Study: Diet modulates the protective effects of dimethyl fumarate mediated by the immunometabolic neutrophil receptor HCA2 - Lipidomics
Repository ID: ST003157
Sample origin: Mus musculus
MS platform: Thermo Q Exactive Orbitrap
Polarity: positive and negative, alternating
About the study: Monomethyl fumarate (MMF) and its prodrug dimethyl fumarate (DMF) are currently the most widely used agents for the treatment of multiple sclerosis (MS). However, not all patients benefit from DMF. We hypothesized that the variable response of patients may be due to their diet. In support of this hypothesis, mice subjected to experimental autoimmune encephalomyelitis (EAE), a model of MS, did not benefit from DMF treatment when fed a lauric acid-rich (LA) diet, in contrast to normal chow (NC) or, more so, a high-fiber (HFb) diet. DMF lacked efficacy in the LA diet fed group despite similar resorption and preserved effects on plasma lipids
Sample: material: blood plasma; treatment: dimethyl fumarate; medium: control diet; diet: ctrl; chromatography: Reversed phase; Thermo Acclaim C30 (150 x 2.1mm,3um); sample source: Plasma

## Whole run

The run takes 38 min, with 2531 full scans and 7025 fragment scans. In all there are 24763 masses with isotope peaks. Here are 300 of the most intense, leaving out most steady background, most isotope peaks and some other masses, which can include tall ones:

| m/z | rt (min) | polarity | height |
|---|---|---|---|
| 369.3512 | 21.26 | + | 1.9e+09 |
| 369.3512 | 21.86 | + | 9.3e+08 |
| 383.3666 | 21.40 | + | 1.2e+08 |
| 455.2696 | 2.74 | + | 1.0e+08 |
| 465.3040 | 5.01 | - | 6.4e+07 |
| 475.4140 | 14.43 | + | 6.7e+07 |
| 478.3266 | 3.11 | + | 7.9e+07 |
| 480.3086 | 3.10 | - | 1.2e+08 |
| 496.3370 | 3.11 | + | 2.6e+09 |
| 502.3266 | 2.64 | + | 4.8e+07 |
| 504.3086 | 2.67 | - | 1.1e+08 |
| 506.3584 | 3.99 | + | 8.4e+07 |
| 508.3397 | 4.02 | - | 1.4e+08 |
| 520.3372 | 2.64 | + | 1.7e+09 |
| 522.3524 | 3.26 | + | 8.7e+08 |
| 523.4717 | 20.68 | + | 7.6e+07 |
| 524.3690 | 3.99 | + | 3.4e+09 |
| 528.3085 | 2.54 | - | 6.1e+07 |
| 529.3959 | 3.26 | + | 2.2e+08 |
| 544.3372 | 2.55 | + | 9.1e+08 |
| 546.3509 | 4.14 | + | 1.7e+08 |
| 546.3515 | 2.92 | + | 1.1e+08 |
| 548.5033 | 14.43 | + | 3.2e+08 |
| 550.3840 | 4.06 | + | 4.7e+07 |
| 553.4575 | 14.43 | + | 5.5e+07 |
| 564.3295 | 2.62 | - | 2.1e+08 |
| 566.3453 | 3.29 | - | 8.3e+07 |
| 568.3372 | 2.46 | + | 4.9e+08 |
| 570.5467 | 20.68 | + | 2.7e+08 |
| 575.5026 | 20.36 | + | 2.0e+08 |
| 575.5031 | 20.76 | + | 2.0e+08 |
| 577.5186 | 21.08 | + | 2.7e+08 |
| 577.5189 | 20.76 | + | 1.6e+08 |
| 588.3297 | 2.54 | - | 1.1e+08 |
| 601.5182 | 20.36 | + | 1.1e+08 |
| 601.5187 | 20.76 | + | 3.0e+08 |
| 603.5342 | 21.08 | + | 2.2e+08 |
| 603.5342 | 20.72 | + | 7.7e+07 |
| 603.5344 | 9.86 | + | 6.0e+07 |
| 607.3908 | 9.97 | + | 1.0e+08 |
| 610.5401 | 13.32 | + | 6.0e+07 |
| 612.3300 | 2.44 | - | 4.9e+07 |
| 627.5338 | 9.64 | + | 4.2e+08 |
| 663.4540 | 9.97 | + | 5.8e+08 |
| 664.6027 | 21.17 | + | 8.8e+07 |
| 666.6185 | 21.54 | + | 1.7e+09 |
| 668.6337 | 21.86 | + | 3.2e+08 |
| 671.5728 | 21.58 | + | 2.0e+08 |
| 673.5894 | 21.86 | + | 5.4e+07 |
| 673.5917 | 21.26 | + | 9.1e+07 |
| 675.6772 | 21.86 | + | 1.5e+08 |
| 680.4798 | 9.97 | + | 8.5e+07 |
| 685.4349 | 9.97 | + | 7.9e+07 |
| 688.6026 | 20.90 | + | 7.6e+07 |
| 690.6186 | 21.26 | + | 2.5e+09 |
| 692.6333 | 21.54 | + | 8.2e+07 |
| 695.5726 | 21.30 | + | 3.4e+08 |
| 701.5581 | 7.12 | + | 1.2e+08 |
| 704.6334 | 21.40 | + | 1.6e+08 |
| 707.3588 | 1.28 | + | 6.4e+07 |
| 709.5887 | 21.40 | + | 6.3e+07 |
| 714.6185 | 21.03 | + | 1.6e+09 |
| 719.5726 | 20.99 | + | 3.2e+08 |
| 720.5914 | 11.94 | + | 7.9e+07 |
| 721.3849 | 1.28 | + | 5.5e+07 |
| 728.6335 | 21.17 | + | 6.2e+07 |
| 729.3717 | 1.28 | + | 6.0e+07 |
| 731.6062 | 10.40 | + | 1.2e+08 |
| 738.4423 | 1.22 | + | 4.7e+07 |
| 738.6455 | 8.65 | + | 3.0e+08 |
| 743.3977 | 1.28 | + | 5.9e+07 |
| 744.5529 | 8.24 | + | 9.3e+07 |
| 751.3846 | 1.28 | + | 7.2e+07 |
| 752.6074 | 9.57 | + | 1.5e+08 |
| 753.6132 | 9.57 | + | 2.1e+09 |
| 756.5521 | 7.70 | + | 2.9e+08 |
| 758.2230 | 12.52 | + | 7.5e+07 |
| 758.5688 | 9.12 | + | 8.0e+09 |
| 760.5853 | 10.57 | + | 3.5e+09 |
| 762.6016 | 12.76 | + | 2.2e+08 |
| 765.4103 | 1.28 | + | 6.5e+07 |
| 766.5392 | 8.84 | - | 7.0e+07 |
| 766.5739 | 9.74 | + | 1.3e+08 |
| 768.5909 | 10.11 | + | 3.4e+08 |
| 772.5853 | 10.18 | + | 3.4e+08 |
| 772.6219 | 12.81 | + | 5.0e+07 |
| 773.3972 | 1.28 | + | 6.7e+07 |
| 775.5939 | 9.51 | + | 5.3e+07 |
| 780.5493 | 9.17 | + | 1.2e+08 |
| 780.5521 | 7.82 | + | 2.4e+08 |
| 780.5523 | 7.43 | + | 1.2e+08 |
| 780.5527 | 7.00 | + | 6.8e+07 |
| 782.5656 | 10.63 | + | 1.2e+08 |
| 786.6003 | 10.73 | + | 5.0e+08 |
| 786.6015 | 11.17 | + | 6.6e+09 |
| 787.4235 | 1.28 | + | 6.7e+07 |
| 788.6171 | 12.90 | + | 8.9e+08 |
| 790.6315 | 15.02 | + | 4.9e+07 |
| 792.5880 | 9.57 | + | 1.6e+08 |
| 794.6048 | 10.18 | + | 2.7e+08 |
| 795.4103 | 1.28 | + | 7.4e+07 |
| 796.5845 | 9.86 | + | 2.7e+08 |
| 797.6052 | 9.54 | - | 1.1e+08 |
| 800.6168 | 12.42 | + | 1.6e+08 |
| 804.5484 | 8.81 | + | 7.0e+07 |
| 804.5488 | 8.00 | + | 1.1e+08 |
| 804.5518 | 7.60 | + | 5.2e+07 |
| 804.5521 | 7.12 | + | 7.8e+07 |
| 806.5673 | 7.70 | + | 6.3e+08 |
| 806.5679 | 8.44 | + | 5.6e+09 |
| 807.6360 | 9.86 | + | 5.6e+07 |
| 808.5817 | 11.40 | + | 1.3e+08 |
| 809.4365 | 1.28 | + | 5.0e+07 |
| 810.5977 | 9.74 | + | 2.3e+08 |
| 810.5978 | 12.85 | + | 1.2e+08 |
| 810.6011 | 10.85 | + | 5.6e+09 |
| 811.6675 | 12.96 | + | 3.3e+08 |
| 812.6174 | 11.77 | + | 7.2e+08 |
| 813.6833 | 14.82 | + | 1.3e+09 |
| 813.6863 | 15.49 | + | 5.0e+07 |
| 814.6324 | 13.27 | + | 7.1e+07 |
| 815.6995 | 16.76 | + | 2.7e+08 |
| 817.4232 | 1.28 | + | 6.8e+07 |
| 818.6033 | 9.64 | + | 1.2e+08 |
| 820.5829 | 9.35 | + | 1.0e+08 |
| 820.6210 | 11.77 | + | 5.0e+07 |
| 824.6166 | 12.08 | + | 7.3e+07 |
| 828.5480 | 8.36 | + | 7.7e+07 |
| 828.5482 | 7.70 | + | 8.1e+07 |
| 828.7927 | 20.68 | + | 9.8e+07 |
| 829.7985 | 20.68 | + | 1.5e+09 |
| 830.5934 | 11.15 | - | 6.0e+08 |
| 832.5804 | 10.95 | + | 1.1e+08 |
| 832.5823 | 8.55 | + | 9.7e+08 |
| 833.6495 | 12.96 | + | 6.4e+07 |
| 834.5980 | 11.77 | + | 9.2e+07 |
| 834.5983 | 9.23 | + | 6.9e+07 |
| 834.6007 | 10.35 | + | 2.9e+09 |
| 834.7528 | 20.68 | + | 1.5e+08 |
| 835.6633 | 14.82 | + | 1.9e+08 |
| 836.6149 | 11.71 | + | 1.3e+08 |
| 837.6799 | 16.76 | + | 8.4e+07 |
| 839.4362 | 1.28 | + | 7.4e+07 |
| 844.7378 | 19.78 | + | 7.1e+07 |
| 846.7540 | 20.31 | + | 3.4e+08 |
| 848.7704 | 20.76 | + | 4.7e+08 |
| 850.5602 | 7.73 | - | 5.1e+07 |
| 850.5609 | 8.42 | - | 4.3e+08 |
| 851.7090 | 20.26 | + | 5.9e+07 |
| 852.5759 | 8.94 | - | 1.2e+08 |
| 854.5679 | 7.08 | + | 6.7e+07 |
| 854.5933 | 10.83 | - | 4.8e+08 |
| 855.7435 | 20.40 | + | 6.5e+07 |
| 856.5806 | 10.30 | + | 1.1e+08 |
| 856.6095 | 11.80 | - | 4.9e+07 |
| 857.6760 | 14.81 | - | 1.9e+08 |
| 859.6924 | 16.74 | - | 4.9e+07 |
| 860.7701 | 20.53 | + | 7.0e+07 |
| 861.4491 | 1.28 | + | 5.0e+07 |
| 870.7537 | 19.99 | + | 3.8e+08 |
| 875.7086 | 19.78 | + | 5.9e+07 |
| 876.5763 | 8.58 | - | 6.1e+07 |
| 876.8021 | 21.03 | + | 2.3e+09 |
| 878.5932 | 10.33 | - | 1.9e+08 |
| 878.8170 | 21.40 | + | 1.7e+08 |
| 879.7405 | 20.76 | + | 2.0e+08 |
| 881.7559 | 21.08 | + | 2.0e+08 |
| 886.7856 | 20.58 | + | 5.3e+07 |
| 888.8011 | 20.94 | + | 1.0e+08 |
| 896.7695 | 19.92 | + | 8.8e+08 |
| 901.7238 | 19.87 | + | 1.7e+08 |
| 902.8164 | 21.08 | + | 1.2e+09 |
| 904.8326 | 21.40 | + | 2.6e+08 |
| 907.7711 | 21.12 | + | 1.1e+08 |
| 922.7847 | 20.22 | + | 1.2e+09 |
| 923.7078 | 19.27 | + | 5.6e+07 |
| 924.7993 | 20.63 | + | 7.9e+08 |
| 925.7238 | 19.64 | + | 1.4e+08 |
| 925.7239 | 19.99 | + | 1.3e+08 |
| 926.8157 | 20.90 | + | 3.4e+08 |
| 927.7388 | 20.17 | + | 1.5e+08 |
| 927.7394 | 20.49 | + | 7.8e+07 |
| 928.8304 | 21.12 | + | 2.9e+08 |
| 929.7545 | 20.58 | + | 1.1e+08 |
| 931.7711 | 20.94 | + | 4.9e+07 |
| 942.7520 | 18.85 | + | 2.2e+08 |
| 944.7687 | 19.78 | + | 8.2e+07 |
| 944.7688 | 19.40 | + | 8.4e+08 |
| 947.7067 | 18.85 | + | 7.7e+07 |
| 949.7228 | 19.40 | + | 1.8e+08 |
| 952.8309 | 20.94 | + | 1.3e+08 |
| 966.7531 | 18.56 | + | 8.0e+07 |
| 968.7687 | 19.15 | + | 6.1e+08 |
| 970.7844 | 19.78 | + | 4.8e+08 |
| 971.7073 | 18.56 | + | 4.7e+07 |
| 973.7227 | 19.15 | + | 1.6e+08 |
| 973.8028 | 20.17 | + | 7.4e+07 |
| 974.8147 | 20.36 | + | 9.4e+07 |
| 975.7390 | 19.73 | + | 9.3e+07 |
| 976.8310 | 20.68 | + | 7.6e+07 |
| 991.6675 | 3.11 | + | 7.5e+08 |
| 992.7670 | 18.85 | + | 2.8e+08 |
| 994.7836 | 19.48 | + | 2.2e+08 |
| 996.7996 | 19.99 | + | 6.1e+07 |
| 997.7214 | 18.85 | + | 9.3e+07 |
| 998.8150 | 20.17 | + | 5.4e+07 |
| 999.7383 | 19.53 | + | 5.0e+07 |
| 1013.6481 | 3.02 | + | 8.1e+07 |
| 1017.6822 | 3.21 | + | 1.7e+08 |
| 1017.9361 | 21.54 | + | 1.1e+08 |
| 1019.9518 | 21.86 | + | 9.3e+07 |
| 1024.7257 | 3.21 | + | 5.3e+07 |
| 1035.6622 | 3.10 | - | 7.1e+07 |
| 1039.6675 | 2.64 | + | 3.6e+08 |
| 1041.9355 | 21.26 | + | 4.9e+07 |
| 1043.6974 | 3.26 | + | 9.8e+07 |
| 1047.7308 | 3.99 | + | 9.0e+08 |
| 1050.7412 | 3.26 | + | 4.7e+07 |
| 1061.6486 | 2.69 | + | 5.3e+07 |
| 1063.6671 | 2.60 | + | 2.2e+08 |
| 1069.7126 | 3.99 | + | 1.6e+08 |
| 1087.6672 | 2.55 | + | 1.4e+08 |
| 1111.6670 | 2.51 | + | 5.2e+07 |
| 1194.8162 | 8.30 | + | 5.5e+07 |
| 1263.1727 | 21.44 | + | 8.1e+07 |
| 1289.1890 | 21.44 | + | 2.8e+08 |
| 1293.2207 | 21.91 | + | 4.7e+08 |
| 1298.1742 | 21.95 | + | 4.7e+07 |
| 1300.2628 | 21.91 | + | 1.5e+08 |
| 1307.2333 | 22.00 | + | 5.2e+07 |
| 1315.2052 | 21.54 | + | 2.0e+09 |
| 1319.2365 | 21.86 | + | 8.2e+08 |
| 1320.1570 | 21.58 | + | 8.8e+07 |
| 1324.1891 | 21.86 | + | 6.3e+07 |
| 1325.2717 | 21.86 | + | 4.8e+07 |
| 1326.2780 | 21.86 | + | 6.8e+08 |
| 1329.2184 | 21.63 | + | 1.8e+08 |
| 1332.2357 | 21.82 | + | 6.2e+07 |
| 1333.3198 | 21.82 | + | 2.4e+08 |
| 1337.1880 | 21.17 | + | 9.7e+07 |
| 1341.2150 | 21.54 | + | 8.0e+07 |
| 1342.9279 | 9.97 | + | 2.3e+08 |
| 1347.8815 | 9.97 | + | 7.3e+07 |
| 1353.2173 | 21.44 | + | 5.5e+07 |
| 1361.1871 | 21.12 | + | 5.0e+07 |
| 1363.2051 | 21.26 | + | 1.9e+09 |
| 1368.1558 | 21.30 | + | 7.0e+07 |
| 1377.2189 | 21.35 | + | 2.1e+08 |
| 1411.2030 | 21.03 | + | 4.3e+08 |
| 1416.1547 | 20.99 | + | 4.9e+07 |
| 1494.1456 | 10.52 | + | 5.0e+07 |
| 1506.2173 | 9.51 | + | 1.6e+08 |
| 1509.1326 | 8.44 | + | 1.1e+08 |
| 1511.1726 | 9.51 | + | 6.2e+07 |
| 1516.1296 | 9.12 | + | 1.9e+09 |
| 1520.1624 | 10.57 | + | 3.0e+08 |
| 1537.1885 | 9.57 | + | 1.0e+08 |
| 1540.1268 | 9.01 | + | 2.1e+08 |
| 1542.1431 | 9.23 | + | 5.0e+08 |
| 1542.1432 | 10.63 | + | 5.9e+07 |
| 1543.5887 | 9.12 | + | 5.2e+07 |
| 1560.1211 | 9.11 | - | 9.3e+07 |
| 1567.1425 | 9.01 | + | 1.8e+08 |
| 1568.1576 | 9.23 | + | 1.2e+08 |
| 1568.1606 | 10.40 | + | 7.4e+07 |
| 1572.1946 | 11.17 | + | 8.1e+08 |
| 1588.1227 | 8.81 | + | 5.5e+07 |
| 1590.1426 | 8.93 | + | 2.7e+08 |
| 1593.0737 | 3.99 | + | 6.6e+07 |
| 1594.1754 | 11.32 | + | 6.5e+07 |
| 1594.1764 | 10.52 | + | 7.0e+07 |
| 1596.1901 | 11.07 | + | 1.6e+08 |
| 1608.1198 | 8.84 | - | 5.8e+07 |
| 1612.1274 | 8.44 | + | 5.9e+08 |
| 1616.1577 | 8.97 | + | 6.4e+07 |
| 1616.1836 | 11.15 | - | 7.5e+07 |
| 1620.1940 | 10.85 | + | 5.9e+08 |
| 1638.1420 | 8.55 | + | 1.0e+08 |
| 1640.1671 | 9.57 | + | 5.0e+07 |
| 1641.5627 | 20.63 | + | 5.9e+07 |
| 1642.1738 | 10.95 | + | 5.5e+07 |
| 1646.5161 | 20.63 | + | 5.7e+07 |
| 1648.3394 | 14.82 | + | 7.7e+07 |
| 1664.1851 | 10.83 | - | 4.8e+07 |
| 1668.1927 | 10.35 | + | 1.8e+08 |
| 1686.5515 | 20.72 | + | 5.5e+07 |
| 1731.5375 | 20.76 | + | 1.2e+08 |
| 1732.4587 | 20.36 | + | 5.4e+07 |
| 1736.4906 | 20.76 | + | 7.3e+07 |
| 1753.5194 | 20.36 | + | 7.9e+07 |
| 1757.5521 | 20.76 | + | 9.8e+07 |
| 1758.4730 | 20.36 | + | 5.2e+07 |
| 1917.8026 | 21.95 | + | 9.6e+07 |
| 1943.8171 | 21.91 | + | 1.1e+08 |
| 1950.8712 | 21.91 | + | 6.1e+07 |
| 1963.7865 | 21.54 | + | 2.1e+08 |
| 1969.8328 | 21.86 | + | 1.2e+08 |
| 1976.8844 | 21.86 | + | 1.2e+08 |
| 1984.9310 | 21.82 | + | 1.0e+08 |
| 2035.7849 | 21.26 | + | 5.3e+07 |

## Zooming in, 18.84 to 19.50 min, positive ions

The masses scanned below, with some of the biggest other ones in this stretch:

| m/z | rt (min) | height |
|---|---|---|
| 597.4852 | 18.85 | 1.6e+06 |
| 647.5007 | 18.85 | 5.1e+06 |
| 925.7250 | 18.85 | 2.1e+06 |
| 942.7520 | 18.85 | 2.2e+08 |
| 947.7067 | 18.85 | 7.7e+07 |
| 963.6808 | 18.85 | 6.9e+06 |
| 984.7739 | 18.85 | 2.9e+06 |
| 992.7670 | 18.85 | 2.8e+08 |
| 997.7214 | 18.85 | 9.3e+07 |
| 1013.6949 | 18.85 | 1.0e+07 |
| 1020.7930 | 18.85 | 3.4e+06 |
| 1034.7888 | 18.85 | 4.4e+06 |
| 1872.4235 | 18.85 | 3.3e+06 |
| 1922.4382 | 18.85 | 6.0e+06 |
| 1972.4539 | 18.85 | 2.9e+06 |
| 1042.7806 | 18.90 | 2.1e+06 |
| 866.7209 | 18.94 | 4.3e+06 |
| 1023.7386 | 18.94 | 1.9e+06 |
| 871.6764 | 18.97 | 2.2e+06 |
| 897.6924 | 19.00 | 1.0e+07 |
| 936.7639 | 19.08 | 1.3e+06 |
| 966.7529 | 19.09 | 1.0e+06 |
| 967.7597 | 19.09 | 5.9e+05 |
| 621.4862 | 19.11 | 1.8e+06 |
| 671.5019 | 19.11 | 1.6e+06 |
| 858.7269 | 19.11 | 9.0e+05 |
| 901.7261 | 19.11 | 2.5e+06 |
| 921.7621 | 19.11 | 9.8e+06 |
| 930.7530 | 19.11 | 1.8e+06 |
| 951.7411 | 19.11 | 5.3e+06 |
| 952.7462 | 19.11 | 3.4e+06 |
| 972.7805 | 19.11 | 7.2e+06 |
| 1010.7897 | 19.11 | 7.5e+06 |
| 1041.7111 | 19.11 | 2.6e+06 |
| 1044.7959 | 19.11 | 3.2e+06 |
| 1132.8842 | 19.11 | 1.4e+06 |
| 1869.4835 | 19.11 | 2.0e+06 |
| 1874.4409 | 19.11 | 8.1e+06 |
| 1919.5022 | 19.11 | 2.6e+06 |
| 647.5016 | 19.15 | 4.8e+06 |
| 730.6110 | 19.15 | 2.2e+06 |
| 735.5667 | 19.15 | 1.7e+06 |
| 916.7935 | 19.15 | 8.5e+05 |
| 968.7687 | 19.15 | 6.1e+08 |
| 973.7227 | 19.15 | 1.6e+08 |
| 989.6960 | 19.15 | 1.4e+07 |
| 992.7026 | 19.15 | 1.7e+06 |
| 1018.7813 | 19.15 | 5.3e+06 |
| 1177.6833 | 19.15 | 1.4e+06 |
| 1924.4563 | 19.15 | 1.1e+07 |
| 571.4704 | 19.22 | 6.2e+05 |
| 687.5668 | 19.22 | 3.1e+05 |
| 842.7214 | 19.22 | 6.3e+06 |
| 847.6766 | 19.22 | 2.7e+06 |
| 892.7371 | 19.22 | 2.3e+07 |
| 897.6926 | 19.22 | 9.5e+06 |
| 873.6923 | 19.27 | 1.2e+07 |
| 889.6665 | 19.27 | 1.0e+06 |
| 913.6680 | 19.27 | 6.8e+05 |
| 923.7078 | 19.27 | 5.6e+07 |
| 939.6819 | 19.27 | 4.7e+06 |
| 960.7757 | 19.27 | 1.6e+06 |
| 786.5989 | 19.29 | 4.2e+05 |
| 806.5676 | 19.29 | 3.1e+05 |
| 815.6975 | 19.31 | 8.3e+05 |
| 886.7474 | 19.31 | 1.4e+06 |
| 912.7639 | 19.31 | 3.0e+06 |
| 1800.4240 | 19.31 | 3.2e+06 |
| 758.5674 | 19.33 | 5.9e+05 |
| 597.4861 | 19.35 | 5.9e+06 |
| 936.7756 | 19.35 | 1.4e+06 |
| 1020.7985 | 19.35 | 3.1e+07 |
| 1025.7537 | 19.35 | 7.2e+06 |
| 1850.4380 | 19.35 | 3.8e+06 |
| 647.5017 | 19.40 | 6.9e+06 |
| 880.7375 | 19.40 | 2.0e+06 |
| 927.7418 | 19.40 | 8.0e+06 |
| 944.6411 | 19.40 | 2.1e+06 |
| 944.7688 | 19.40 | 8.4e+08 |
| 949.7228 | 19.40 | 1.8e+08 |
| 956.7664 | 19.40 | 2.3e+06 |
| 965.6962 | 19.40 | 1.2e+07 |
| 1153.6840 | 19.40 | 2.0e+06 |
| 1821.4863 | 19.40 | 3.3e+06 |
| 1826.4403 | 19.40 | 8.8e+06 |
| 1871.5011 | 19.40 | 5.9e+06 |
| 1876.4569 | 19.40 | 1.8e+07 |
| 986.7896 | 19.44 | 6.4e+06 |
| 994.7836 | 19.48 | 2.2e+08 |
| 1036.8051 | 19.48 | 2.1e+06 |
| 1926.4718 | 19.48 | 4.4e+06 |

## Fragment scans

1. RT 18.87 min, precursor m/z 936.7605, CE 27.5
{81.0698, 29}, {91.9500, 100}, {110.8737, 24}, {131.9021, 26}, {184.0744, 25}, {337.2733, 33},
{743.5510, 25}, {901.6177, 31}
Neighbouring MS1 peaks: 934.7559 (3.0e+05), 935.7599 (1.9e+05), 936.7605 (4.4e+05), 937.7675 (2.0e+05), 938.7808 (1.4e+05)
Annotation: Tentative composition C57H103NNaO7+. Another ion of the same compound would help confirm this. Much of the strong signal is not assigned to this ion.

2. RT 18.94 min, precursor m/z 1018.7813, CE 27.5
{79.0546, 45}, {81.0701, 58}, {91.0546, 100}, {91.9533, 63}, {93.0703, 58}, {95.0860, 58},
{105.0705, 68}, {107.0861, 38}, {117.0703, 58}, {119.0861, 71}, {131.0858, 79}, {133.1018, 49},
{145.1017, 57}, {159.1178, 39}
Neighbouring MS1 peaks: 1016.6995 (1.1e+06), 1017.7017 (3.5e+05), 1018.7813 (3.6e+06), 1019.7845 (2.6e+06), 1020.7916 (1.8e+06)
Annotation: The ion is C67H104NO6+. Confidence 0.98. Class: Glycerolipids.
Annotated peaks:
  159.1178 C12H15+
  145.1017 C11H13+
  133.1018 C10H13+
  131.0858 C10H11+
  119.0861 C9H11+
  117.0703 C9H9+
  107.0861 C8H11+
  105.0705 C8H9+
  95.0860 C7H11+
  93.0703 C7H9+
  91.0546 C7H7+
  81.0701 C6H9+
  79.0546 C6H7+

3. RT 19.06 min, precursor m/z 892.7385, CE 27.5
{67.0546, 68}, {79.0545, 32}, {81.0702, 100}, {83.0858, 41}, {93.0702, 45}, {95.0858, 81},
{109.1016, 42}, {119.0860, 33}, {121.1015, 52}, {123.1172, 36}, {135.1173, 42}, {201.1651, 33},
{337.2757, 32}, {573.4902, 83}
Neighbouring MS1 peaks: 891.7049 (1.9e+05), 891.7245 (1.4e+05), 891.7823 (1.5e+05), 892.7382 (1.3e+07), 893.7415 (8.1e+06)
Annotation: The ion is C57H98NO6+. Confidence 1.00. Class: Glycerolipids.
Annotated peaks:
  573.4902 C37H65O4+
  337.2757 C21H37O3+
  201.1651 C15H21+
  135.1173 C10H15+
  123.1172 C9H15+
  121.1015 C9H13+
  119.0860 C9H11+
  109.1016 C8H13+
  95.0858 C7H11+
  93.0702 C7H9+
  83.0858 C6H11+
  81.0702 C6H9+
  79.0545 C6H7+
  67.0546 C5H7+

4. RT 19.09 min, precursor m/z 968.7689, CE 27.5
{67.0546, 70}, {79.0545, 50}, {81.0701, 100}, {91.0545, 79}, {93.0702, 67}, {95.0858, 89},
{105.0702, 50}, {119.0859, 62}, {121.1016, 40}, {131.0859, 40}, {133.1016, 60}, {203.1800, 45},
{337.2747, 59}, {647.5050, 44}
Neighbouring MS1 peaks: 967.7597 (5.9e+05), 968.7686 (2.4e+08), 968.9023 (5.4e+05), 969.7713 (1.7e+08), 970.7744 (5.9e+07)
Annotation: triacylglycerol; TG 60:12; C63H98O6; [M+NH4]+. Only the total of carbons and double bonds is known.
Annotated peaks:
  647.5050 C43H67O4+
  337.2747 C21H37O3+
  203.1800 C15H23+
  133.1016 C10H13+
  131.0859 C10H11+
  121.1016 C9H13+
  119.0859 C9H11+
  105.0702 C8H9+
  95.0858 C7H11+
  93.0702 C7H9+
  91.0545 C7H7+
  81.0701 C6H9+
  79.0545 C6H7+
  67.0546 C5H7+

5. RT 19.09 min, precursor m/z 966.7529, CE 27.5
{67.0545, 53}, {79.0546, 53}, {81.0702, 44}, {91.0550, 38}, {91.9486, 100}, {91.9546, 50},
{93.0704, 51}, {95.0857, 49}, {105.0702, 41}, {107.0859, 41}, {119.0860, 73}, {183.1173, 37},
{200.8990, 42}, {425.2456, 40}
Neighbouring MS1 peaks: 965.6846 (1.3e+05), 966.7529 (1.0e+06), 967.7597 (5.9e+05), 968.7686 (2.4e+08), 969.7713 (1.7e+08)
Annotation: The ion is C63H100NO6+. Confidence 0.98. Class: Glycerolipids. This scan alone may not settle the call.
Annotated peaks:
  183.1173 C14H15+
  119.0860 C9H11+
  107.0859 C8H11+
  105.0702 C8H9+
  95.0857 C7H11+
  93.0704 C7H9+
  91.0550 C7H7+
  81.0702 C6H9+
  79.0546 C6H7+
  67.0545 C5H7+

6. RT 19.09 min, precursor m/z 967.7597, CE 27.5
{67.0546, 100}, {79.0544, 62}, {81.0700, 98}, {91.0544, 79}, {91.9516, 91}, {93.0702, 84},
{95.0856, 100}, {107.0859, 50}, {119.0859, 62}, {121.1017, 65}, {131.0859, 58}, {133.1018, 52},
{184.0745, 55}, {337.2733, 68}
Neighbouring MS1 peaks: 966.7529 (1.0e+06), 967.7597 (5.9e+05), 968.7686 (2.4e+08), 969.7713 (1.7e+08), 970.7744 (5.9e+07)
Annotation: Low-mass fragments fit 133.1018 C10H13+, 131.0859 C10H11+, 121.1017 C9H13+, 119.0859 C9H11+, 107.0859 C8H11+, 95.0856 C7H11+, 93.0702 C7H9+, 91.0544 C7H7+, 81.0700 C6H9+, 79.0544 C6H7+, 67.0546 C5H7+. Commonly read as 91.0544 (benzyl or tropylium), though other structures fit.

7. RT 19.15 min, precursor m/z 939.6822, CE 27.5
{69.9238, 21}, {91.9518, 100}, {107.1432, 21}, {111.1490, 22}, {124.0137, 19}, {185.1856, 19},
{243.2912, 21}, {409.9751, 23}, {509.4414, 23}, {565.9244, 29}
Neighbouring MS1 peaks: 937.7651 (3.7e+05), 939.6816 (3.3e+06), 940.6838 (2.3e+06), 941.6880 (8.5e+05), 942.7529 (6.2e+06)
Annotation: Tentative composition C59H96KO6+. Another ion of the same compound would help confirm this. Much of the strong signal is not assigned to this ion.

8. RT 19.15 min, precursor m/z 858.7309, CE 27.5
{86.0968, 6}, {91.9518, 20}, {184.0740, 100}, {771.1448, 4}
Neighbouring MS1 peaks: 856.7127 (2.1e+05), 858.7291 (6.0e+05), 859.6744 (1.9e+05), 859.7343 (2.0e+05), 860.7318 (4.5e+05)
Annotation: [M+H]+ of PC O-42:1, C50H100NO7P (rule-based lipid annotation).
Annotated peaks:
  184.0740 C5H15NO4P+
  86.0968 C5H12N+

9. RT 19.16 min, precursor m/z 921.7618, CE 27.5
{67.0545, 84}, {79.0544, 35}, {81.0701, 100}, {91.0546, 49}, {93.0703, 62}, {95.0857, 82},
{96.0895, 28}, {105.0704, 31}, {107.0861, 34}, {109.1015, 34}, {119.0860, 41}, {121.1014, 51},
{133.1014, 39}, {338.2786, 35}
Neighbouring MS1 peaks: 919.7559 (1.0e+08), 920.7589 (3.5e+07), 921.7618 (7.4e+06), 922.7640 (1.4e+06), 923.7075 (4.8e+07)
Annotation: Low-mass fragments fit 133.1014 C10H13+, 121.1014 C9H13+, 119.0860 C9H11+, 109.1015 C8H13+, 107.0861 C8H11+, 105.0704 C8H9+, 95.0857 C7H11+, 93.0703 C7H9+, 91.0546 C7H7+, 81.0701 C6H9+, 79.0544 C6H7+, 67.0545 C5H7+. Commonly read as 91.0546 (benzyl or tropylium), though other structures fit. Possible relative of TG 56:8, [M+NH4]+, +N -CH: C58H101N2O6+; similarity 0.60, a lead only.

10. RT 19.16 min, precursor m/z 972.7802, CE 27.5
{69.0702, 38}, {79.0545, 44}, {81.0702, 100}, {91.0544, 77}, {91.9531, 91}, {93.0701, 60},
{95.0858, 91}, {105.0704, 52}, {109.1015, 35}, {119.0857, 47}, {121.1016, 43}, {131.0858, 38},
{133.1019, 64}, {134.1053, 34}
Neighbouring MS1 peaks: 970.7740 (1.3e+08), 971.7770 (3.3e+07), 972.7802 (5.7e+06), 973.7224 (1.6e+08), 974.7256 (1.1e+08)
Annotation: Low-mass fragments fit 133.1019 C10H13+, 131.0858 C10H11+, 121.1016 C9H13+, 119.0857 C9H11+, 109.1015 C8H13+, 105.0704 C8H9+, 95.0858 C7H11+, 93.0701 C7H9+, 91.0544 C7H7+, 81.0702 C6H9+, 79.0545 C6H7+, 69.0702 C5H9+. Commonly read as 91.0544 (benzyl or tropylium), though other structures fit.

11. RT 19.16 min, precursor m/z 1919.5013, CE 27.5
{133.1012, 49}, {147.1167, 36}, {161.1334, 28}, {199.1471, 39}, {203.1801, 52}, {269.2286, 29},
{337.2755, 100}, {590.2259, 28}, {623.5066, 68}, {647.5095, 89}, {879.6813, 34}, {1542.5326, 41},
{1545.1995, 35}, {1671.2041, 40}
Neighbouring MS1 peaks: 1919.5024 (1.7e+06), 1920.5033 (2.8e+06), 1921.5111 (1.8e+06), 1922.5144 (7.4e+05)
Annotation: Tentative composition C126H200NO12+. Another ion of the same compound would help confirm this.

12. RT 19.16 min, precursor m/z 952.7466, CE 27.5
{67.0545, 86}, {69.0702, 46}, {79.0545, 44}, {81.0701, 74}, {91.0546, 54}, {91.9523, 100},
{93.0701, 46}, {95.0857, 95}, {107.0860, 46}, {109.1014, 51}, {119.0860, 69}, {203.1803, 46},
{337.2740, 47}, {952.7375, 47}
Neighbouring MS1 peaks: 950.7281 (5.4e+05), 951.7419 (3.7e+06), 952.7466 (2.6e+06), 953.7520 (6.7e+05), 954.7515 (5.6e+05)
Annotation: Low-mass fragments fit 119.0860 C9H11+, 109.1014 C8H13+, 107.0860 C8H11+, 95.0857 C7H11+, 93.0701 C7H9+, 91.0546 C7H7+, 81.0701 C6H9+, 79.0545 C6H7+, 69.0702 C5H9+, 67.0545 C5H7+. Commonly read as 91.0546 (benzyl or tropylium), though other structures fit.

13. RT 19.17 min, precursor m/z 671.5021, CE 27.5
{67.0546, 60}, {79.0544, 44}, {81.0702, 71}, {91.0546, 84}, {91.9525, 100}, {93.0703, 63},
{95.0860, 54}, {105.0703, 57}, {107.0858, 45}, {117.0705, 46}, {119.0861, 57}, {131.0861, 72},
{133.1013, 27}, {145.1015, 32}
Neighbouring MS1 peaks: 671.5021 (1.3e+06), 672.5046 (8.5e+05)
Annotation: Tentative composition C45H67O4+. Confidence 0.83.
Annotated peaks:
  145.1015 C11H13+
  133.1013 C10H13+
  131.0861 C10H11+
  119.0861 C9H11+
  117.0705 C9H9+
  107.0858 C8H11+
  105.0703 C8H9+
  95.0860 C7H11+
  93.0703 C7H9+
  91.0546 C7H7+
  81.0702 C6H9+
  79.0544 C6H7+
  67.0546 C5H7+

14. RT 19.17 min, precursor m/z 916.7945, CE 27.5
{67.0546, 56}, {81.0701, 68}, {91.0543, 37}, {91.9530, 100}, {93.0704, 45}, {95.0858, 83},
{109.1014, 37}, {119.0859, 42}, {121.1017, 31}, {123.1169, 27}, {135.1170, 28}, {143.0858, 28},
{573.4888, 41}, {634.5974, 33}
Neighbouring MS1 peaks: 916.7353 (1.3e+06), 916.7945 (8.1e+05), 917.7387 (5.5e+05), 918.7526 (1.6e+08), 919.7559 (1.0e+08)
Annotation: Tentative composition C57H106NO7+. This scan alone may not settle the call. Confidence 0.79. The spectrum may be mixed.
Annotated peaks:
  573.4888 C37H65O4+
  143.0858 C11H11+
  135.1170 C10H15+
  123.1169 C9H15+
  121.1017 C9H13+
  119.0859 C9H11+
  109.1014 C8H13+
  95.0858 C7H11+
  93.0704 C7H9+
  91.0543 C7H7+
  81.0701 C6H9+
  67.0546 C5H7+

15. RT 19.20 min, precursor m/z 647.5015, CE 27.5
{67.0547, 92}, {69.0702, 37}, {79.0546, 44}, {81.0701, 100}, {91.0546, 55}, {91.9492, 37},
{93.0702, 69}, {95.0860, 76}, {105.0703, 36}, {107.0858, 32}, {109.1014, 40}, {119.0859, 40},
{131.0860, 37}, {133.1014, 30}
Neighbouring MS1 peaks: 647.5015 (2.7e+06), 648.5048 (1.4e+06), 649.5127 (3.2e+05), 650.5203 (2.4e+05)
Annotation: Likely formula C43H68O5 ([M+H-H2O]+, ion C43H67O4+). Confidence 0.87.
Annotated peaks:
  133.1014 C10H13+
  131.0860 C10H11+
  119.0859 C9H11+
  109.1014 C8H13+
  107.0858 C8H11+
  105.0703 C8H9+
  95.0860 C7H11+
  93.0702 C7H9+
  91.0546 C7H7+
  81.0701 C6H9+
  79.0546 C6H7+
  69.0702 C5H9+
  67.0547 C5H7+

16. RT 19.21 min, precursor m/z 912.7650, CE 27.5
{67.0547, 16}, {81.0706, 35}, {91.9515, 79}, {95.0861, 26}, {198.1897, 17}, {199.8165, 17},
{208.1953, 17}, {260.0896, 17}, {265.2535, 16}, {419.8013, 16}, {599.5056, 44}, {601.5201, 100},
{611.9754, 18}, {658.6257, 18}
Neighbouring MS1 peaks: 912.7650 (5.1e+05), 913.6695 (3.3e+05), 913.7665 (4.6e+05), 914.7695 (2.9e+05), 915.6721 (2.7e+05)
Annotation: Tentative composition C57H102NO7+.
Annotated peaks:
  658.6257 C44H82O3+•
  601.5201 C39H69O4+
  599.5056 C39H67O4+
  265.2535 C18H33O+
  260.0896 C11H16O7+•
  95.0861 C7H11+
  81.0706 C6H9+
  67.0547 C5H7+

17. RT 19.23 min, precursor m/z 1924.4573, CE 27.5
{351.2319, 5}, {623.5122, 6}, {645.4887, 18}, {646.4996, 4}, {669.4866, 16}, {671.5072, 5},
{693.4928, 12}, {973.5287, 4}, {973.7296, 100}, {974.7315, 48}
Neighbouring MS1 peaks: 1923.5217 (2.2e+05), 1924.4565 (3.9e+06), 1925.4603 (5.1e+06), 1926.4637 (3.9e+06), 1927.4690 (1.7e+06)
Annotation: Elutes with scan 4, and together they fit one molecule, C63H98O6, as [M+NH4]+ there and [2M+Na]+ here. The ion is then C126H196NaO12+.

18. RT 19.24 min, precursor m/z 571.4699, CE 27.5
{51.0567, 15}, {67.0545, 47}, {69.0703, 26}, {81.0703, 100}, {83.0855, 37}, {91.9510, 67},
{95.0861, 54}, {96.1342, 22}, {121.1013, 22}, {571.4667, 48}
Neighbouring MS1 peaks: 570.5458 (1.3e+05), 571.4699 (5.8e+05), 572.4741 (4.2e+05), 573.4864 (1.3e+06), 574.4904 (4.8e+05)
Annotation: Low-mass fragments fit 121.1013 C9H13+, 95.0861 C7H11+, 83.0855 C6H11+, 81.0703 C6H9+, 69.0703 C5H9+, 67.0545 C5H7+.

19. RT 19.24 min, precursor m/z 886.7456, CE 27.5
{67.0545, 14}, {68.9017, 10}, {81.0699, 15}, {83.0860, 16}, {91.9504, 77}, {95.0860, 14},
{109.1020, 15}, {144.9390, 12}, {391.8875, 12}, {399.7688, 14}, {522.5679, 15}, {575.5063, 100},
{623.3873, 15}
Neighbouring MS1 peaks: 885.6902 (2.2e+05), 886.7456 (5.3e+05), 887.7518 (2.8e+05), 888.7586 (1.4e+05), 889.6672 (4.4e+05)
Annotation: Low-mass fragments fit 109.1020 C8H13+, 95.0860 C7H11+, 83.0860 C6H11+, 81.0699 C6H9+, 67.0545 C5H7+.

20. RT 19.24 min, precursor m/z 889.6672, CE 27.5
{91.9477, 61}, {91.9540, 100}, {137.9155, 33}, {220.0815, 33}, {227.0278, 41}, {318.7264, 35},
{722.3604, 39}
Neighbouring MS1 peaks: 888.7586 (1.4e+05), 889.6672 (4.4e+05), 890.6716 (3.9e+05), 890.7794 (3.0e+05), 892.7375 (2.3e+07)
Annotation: Tentative composition C55H94KO6+. Another ion of the same compound would help confirm this. Much of the strong signal is not assigned to this ion.

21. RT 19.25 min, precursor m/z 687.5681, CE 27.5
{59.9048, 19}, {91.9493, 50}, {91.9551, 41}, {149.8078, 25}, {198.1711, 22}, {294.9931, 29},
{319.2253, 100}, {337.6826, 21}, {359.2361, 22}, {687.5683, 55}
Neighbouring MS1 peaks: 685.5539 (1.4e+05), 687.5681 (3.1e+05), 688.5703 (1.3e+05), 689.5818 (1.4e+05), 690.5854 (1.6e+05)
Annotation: Tentative composition C45H76NaO3+. This scan alone may not settle the call. Much of the strong signal is not assigned to this ion.

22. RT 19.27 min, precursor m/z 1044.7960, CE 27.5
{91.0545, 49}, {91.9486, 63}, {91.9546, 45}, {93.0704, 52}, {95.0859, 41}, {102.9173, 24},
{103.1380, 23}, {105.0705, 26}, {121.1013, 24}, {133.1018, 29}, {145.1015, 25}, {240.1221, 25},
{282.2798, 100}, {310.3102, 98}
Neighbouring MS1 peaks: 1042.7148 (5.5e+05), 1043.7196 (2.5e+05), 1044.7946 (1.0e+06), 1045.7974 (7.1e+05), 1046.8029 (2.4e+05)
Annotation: Low-mass fragments fit 145.1015 C11H13+, 133.1018 C10H13+, 121.1013 C9H13+, 105.0705 C8H9+, 95.0859 C7H11+, 93.0704 C7H9+, 91.0545 C7H7+. Commonly read as 91.0545 (benzyl or tropylium), though other structures fit.

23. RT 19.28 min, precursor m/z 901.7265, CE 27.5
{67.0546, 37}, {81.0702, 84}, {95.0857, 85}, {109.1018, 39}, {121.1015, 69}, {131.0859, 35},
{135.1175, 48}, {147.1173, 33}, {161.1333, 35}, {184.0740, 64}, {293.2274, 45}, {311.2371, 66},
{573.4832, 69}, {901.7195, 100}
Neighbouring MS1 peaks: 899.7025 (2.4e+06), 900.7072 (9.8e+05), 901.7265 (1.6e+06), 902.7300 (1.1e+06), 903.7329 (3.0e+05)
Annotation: Low-mass fragments fit 161.1333 C12H17+, 147.1173 C11H15+, 135.1175 C10H15+, 131.0859 C10H11+, 121.1015 C9H13+, 109.1018 C8H13+, 95.0857 C7H11+, 81.0702 C6H9+, 67.0546 C5H7+.

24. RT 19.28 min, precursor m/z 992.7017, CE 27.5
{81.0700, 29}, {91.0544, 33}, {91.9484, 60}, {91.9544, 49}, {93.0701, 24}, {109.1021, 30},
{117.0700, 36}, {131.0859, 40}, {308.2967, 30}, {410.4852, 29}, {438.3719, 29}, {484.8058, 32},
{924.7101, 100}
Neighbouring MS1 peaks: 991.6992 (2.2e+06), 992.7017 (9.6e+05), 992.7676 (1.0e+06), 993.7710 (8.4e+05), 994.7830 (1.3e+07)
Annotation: Low-mass fragments fit 131.0859 C10H11+, 117.0700 C9H9+, 109.1021 C8H13+, 93.0701 C7H9+, 91.0544 C7H7+, 81.0700 C6H9+. Commonly read as 91.0544 (benzyl or tropylium), though other structures fit. The spectrum may be mixed.

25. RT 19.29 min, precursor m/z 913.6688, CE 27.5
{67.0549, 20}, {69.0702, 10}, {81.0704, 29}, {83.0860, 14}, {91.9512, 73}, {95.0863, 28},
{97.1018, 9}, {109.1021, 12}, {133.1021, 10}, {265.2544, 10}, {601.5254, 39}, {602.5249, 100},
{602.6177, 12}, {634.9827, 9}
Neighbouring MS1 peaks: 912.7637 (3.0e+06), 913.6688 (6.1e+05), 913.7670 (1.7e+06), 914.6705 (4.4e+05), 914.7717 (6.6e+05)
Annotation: This mass peaks at the same time as that of scan 3, and together they fit one molecule, C57H94O6, as [M+NH4]+ there and [M+K]+ here. So this ion is probably C57H94KO6+.
Annotated peaks:
  265.2544 C18H33O+
  133.1021 C10H13+
  109.1021 C8H13+
  97.1018 C7H13+
  95.0863 C7H11+
  83.0860 C6H11+
  81.0704 C6H9+
  69.0702 C5H9+
  67.0549 C5H7+

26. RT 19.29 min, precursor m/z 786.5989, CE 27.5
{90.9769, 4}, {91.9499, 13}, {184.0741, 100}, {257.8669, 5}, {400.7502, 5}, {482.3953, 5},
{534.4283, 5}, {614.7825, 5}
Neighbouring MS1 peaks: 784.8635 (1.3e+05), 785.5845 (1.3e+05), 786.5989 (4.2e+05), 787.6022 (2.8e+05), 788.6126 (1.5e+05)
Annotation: Level 3: PC 36:2 | C44H84NO8P | [M+H]+.
Annotated peaks:
  534.4283 C29H61NO5P+
  482.3953 C25H57NO5P+
  184.0741 C5H15NO4P+

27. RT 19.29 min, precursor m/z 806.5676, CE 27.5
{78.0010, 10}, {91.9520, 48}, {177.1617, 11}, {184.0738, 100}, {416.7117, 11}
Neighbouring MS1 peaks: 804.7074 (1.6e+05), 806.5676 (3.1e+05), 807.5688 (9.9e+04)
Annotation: PC 38:6, C46H80NO8P, [M+H]+; phosphatidylcholine by its class-specific fragments.
Annotated peaks:
  184.0738 C5H15NO4P+

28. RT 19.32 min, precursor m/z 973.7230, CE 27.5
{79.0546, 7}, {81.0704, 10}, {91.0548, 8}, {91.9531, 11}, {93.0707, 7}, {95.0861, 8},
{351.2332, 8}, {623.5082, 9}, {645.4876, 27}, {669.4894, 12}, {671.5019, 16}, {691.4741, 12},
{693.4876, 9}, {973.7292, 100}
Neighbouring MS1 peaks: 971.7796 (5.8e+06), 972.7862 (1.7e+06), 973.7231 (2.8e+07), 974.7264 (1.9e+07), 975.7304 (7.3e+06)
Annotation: This mass peaks at the same time as that of scan 4, and the two masses fit one molecule, C63H98O6, as [M+NH4]+ there and [M+Na]+ here. The ion is then C63H98NaO6+.
Annotated peaks:
  973.7292 C63H98NaO6+ precursor
  623.5082 C41H67O4+
  351.2332 C24H31O2+
  95.0861 C7H11+
  93.0707 C7H9+
  91.0548 C7H7+
  81.0704 C6H9+
  79.0546 C6H7+

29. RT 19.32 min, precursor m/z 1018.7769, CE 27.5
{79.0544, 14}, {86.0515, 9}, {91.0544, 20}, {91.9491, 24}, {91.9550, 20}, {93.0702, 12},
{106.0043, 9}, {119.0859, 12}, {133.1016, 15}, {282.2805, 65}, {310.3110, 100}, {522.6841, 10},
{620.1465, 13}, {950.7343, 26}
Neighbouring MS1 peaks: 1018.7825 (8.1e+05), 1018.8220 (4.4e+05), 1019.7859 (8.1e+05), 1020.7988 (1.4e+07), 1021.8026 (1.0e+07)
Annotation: Tentative composition C67H104NO6+. This scan alone may not settle the call. Confidence 0.57.
Annotated peaks:
  950.7343 C63H98O6+•
  310.3110 C20H40NO+
  282.2805 C18H36NO+
  133.1016 C10H13+
  119.0859 C9H11+
  93.0702 C7H9+
  91.0544 C7H7+
  79.0544 C6H7+

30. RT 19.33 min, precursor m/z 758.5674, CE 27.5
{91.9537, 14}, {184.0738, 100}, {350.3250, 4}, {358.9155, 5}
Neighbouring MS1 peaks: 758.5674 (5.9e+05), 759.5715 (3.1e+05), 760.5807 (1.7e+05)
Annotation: Level 3: PC 34:2 | C42H80NO8P | [M+H]+.
Annotated peaks:
  184.0738 C5H15NO4P+

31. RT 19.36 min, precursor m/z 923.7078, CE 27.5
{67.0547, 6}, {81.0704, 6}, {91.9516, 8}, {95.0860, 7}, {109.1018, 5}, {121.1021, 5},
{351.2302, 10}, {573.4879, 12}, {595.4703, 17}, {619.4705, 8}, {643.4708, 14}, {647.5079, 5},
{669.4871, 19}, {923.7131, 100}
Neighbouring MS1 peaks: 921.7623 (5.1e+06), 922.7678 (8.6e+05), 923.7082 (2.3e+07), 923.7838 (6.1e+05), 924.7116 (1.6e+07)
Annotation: Tentative composition C59H96NaO6+.
Annotated peaks:
  923.7131 C59H96NaO6+ precursor
  647.5079 C43H67O4+
  351.2302 C22H32NaO2+
  121.1021 C9H13+
  109.1018 C8H13+
  95.0860 C7H11+
  81.0704 C6H9+
  67.0547 C5H7+

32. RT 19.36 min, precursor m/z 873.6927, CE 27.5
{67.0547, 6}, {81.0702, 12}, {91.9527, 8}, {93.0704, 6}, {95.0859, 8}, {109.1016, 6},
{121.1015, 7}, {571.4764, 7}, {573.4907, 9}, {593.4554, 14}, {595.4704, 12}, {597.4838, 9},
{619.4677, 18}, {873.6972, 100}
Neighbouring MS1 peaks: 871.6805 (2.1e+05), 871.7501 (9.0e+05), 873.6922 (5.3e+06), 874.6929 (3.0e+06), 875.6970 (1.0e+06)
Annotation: Tentative composition C55H94NaO6+.
Annotated peaks:
  873.6972 C55H94NaO6+ precursor
  619.4677 C39H64NaO4+
  597.4838 C37H66NaO4+
  571.4764 C37H63O4+
  121.1015 C9H13+
  109.1016 C8H13+
  95.0859 C7H11+
  93.0704 C7H9+
  81.0702 C6H9+
  67.0547 C5H7+

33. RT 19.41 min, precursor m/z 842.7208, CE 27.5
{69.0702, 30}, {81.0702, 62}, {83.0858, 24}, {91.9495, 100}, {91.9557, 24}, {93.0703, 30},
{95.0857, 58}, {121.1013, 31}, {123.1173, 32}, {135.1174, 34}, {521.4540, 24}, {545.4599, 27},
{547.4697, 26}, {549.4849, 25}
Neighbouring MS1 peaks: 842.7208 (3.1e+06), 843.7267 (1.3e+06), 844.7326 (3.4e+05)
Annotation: triacylglycerol; TG 50:5; C53H92O6; [M+NH4]+.
Annotated peaks:
  545.4599 C35H61O4+
  135.1174 C10H15+
  123.1173 C9H15+
  121.1013 C9H13+
  95.0857 C7H11+
  93.0703 C7H9+
  83.0858 C6H11+
  81.0702 C6H9+
  69.0702 C5H9+

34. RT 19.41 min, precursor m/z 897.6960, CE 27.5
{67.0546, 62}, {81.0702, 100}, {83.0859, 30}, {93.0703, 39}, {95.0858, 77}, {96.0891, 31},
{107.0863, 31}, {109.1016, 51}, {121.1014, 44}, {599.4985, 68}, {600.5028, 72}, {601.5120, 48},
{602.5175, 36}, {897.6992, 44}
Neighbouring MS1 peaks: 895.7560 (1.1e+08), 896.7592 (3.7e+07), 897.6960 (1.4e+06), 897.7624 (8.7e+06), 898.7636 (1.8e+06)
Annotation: This mass peaks at the same time as that of scan 3, and together they fit one molecule, C57H94O6, as [M+NH4]+ there and [M+Na]+ here. So this ion is probably C57H94NaO6+.
Annotated peaks:
  897.6992 C57H94NaO6+ precursor
  121.1014 C9H13+
  109.1016 C8H13+
  107.0863 C8H11+
  95.0858 C7H11+
  93.0703 C7H9+
  83.0859 C6H11+
  81.0702 C6H9+
  67.0546 C5H7+

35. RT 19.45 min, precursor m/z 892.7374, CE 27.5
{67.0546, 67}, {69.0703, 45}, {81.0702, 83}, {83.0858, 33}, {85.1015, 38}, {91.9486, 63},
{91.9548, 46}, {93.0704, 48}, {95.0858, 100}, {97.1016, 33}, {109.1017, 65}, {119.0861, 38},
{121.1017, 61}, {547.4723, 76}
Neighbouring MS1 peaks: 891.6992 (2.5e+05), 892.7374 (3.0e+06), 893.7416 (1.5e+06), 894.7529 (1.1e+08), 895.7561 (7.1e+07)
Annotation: The ion is C57H98NO6+. Confidence 0.99.
Annotated peaks:
  547.4723 C35H63O4+
  121.1017 C9H13+
  119.0861 C9H11+
  109.1017 C8H13+
  97.1016 C7H13+
  95.0858 C7H11+
  93.0704 C7H9+
  85.1015 C6H13+
  83.0858 C6H11+
  81.0702 C6H9+
  69.0703 C5H9+
  67.0546 C5H7+

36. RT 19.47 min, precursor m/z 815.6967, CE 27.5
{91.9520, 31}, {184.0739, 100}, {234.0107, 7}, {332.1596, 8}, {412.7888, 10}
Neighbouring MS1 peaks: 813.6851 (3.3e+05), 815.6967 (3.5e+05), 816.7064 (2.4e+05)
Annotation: Lipid: SM 42:1;O2 (C47H95N2O6P, [M+H]+).
Annotated peaks:
  184.0739 C5H15NO4P+

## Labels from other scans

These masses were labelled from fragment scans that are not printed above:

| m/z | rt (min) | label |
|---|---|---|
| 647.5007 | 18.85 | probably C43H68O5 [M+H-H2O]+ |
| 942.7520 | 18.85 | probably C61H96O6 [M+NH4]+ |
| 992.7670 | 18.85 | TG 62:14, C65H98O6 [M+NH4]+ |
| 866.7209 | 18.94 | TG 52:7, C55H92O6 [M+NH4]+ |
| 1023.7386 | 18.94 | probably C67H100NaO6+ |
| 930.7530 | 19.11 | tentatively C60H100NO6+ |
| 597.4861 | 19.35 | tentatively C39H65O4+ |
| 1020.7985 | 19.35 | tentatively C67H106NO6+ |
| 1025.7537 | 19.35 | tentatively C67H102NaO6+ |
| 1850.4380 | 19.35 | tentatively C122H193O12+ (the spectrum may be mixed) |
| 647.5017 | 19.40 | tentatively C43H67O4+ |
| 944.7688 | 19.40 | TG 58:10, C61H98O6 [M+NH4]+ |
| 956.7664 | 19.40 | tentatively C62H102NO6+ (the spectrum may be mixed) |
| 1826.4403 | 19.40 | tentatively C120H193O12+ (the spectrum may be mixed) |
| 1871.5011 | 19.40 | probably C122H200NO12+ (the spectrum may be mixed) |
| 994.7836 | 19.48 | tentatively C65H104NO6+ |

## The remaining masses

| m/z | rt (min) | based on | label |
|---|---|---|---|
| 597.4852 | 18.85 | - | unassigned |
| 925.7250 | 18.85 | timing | probably [M+H]+ of the molecule that gives 942.7520 (C61H96O6) |
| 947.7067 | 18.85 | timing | probably [M+Na]+ of the molecule that gives 942.7520 (C61H96O6) |
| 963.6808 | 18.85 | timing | probably [M+K]+ of the molecule that gives 942.7520 (C61H96O6) |
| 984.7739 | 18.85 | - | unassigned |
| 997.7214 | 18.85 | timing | probably [M+Na]+ of the molecule that gives 992.7670 (TG 62:14) |
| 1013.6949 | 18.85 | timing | probably [M+K]+ of the molecule that gives 992.7670 (TG 62:14) |
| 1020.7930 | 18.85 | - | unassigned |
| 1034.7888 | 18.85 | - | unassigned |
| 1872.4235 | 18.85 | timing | probably [2M+Na]+ of the molecule that gives 942.7520 (C61H96O6) |
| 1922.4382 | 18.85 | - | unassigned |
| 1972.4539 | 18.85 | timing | probably [2M+Na]+ of the molecule that gives 992.7670 (TG 62:14) |
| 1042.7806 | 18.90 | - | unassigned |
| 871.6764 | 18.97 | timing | probably [M+Na]+ of the molecule that gives 866.7209 (TG 52:7) |
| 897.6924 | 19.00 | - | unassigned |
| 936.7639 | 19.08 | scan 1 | tentatively C57H103NNaO7+ (the spectrum may be mixed) |
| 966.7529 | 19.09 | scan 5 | probably C63H100NO6+ |
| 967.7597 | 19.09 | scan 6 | unassigned |
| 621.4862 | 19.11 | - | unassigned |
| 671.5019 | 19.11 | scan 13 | tentatively C45H67O4+ |
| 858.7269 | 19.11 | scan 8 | PC O-42:1, C50H100NO7P [M+H]+ |
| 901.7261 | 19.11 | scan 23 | unassigned |
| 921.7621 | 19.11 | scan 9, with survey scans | probably an isotope peak of 918.7529 |
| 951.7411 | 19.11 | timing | probably [M+H]+ of the molecule that gives 968.7687 (TG 60:12) |
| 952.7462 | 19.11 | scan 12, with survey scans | probably an isotope peak of 951.7411 |
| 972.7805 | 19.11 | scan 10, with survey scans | probably an isotope peak of 968.7687 |
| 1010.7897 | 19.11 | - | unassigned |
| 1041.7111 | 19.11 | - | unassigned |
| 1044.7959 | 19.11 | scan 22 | unassigned |
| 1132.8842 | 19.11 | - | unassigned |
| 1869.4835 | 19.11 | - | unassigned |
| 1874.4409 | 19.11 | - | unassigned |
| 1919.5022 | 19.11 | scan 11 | tentatively C126H200NO12+ |
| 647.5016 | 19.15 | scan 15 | probably C43H68O5 [M+H-H2O]+ |
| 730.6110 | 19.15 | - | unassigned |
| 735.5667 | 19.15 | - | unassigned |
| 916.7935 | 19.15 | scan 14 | tentatively C57H106NO7+ (the spectrum may be mixed) |
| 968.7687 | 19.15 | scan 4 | TG 60:12, C63H98O6 [M+NH4]+ |
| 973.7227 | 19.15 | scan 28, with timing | probably [M+Na]+ of the molecule that gives 968.7687 (TG 60:12) |
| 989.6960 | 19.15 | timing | probably [M+K]+ of the molecule that gives 968.7687 (TG 60:12) |
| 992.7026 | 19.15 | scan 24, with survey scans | probably an isotope peak of 989.6960 |
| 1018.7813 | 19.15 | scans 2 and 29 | C67H104NO6+ |
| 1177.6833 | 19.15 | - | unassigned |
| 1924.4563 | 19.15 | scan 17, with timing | probably [2M+Na]+ of the molecule that gives 968.7687 (TG 60:12) |
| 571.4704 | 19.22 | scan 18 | unassigned |
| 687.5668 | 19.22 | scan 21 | tentatively C45H76NaO3+ (the spectrum may be mixed) |
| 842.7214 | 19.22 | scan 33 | TG 50:5, C53H92O6 [M+NH4]+ |
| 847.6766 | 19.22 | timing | probably [M+Na]+ of the molecule that gives 842.7214 (TG 50:5) |
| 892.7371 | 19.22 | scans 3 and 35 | C57H98NO6+, which with 897.6926 and 913.6680 fits [M+NH4]+ of C57H94O6 |
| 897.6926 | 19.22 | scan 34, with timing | probably [M+Na]+ of the molecule that gives 892.7371 (C57H94O6) |
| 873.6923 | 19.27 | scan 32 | tentatively C55H94NaO6+ |
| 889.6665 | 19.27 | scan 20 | tentatively C55H94KO6+ (the spectrum may be mixed) |
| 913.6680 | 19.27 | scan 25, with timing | probably [M+K]+ of the molecule that gives 892.7371 (C57H94O6) |
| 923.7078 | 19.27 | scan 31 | tentatively C59H96NaO6+ |
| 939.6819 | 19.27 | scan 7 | tentatively C59H96KO6+ (the spectrum may be mixed) |
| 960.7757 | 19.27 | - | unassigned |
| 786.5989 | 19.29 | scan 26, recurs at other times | PC 36:2, C44H84NO8P [M+H]+ (perhaps background, or a peak's tail) |
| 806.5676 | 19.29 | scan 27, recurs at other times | PC 38:6, C46H80NO8P [M+H]+ (perhaps background, or a peak's tail) |
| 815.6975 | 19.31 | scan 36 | SM 42:1;O2, C47H95N2O6P [M+H]+ |
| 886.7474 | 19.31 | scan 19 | unassigned |
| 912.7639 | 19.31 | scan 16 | tentatively C57H102NO7+ |
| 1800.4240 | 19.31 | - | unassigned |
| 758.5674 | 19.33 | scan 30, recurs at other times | PC 34:2, C42H80NO8P [M+H]+ (perhaps background, or a peak's tail) |
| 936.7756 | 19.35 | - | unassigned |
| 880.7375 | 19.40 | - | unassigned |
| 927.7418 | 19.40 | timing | probably [M+H]+ of the molecule that gives 944.7688 (TG 58:10) |
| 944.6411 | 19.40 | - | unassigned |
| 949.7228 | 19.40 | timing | probably [M+Na]+ of the molecule that gives 944.7688 (TG 58:10) |
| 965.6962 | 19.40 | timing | probably [M+K]+ of the molecule that gives 944.7688 (TG 58:10) |
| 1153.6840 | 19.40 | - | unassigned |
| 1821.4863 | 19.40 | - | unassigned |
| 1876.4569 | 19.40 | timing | probably [2M+Na]+ of the molecule that gives 944.7688 (TG 58:10) |
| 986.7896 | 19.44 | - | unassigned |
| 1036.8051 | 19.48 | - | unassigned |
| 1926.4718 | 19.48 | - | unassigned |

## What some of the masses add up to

- At 18.85 min, 4 masses probably come from one molecule, TG 62:14 (C65H98O6): 992.7670 [M+NH4]+, 997.7214 [M+Na]+, 1013.6949 [M+K]+ and 1972.4539 [2M+Na]+.
- At 18.85 min, 5 masses probably come from one molecule, C61H96O6: 942.7520 [M+NH4]+, 925.7250 [M+H]+, 947.7067 [M+Na]+, 963.6808 [M+K]+ and 1872.4235 [2M+Na]+.
- At 18.94 min, 2 masses probably come from one molecule, TG 52:7 (C55H92O6): 866.7209 [M+NH4]+ and 871.6764 [M+Na]+.
- At 19.15 min, 5 masses probably come from one molecule, TG 60:12 (C63H98O6): 968.7687 [M+NH4]+, 951.7411 [M+H]+, 973.7227 [M+Na]+, 989.6960 [M+K]+ and 1924.4563 [2M+Na]+.
- At 19.22 min, 2 masses probably come from one molecule, TG 50:5 (C53H92O6): 842.7214 [M+NH4]+ and 847.6766 [M+Na]+.
- At 19.22 min, 3 masses probably come from one molecule, C57H94O6: 892.7371 [M+NH4]+, 897.6926 [M+Na]+ and 913.6680 [M+K]+.
- At 19.40 min, 5 masses probably come from one molecule, TG 58:10 (C61H98O6): 944.7688 [M+NH4]+, 927.7418 [M+H]+, 949.7228 [M+Na]+, 965.6962 [M+K]+ and 1876.4569 [2M+Na]+.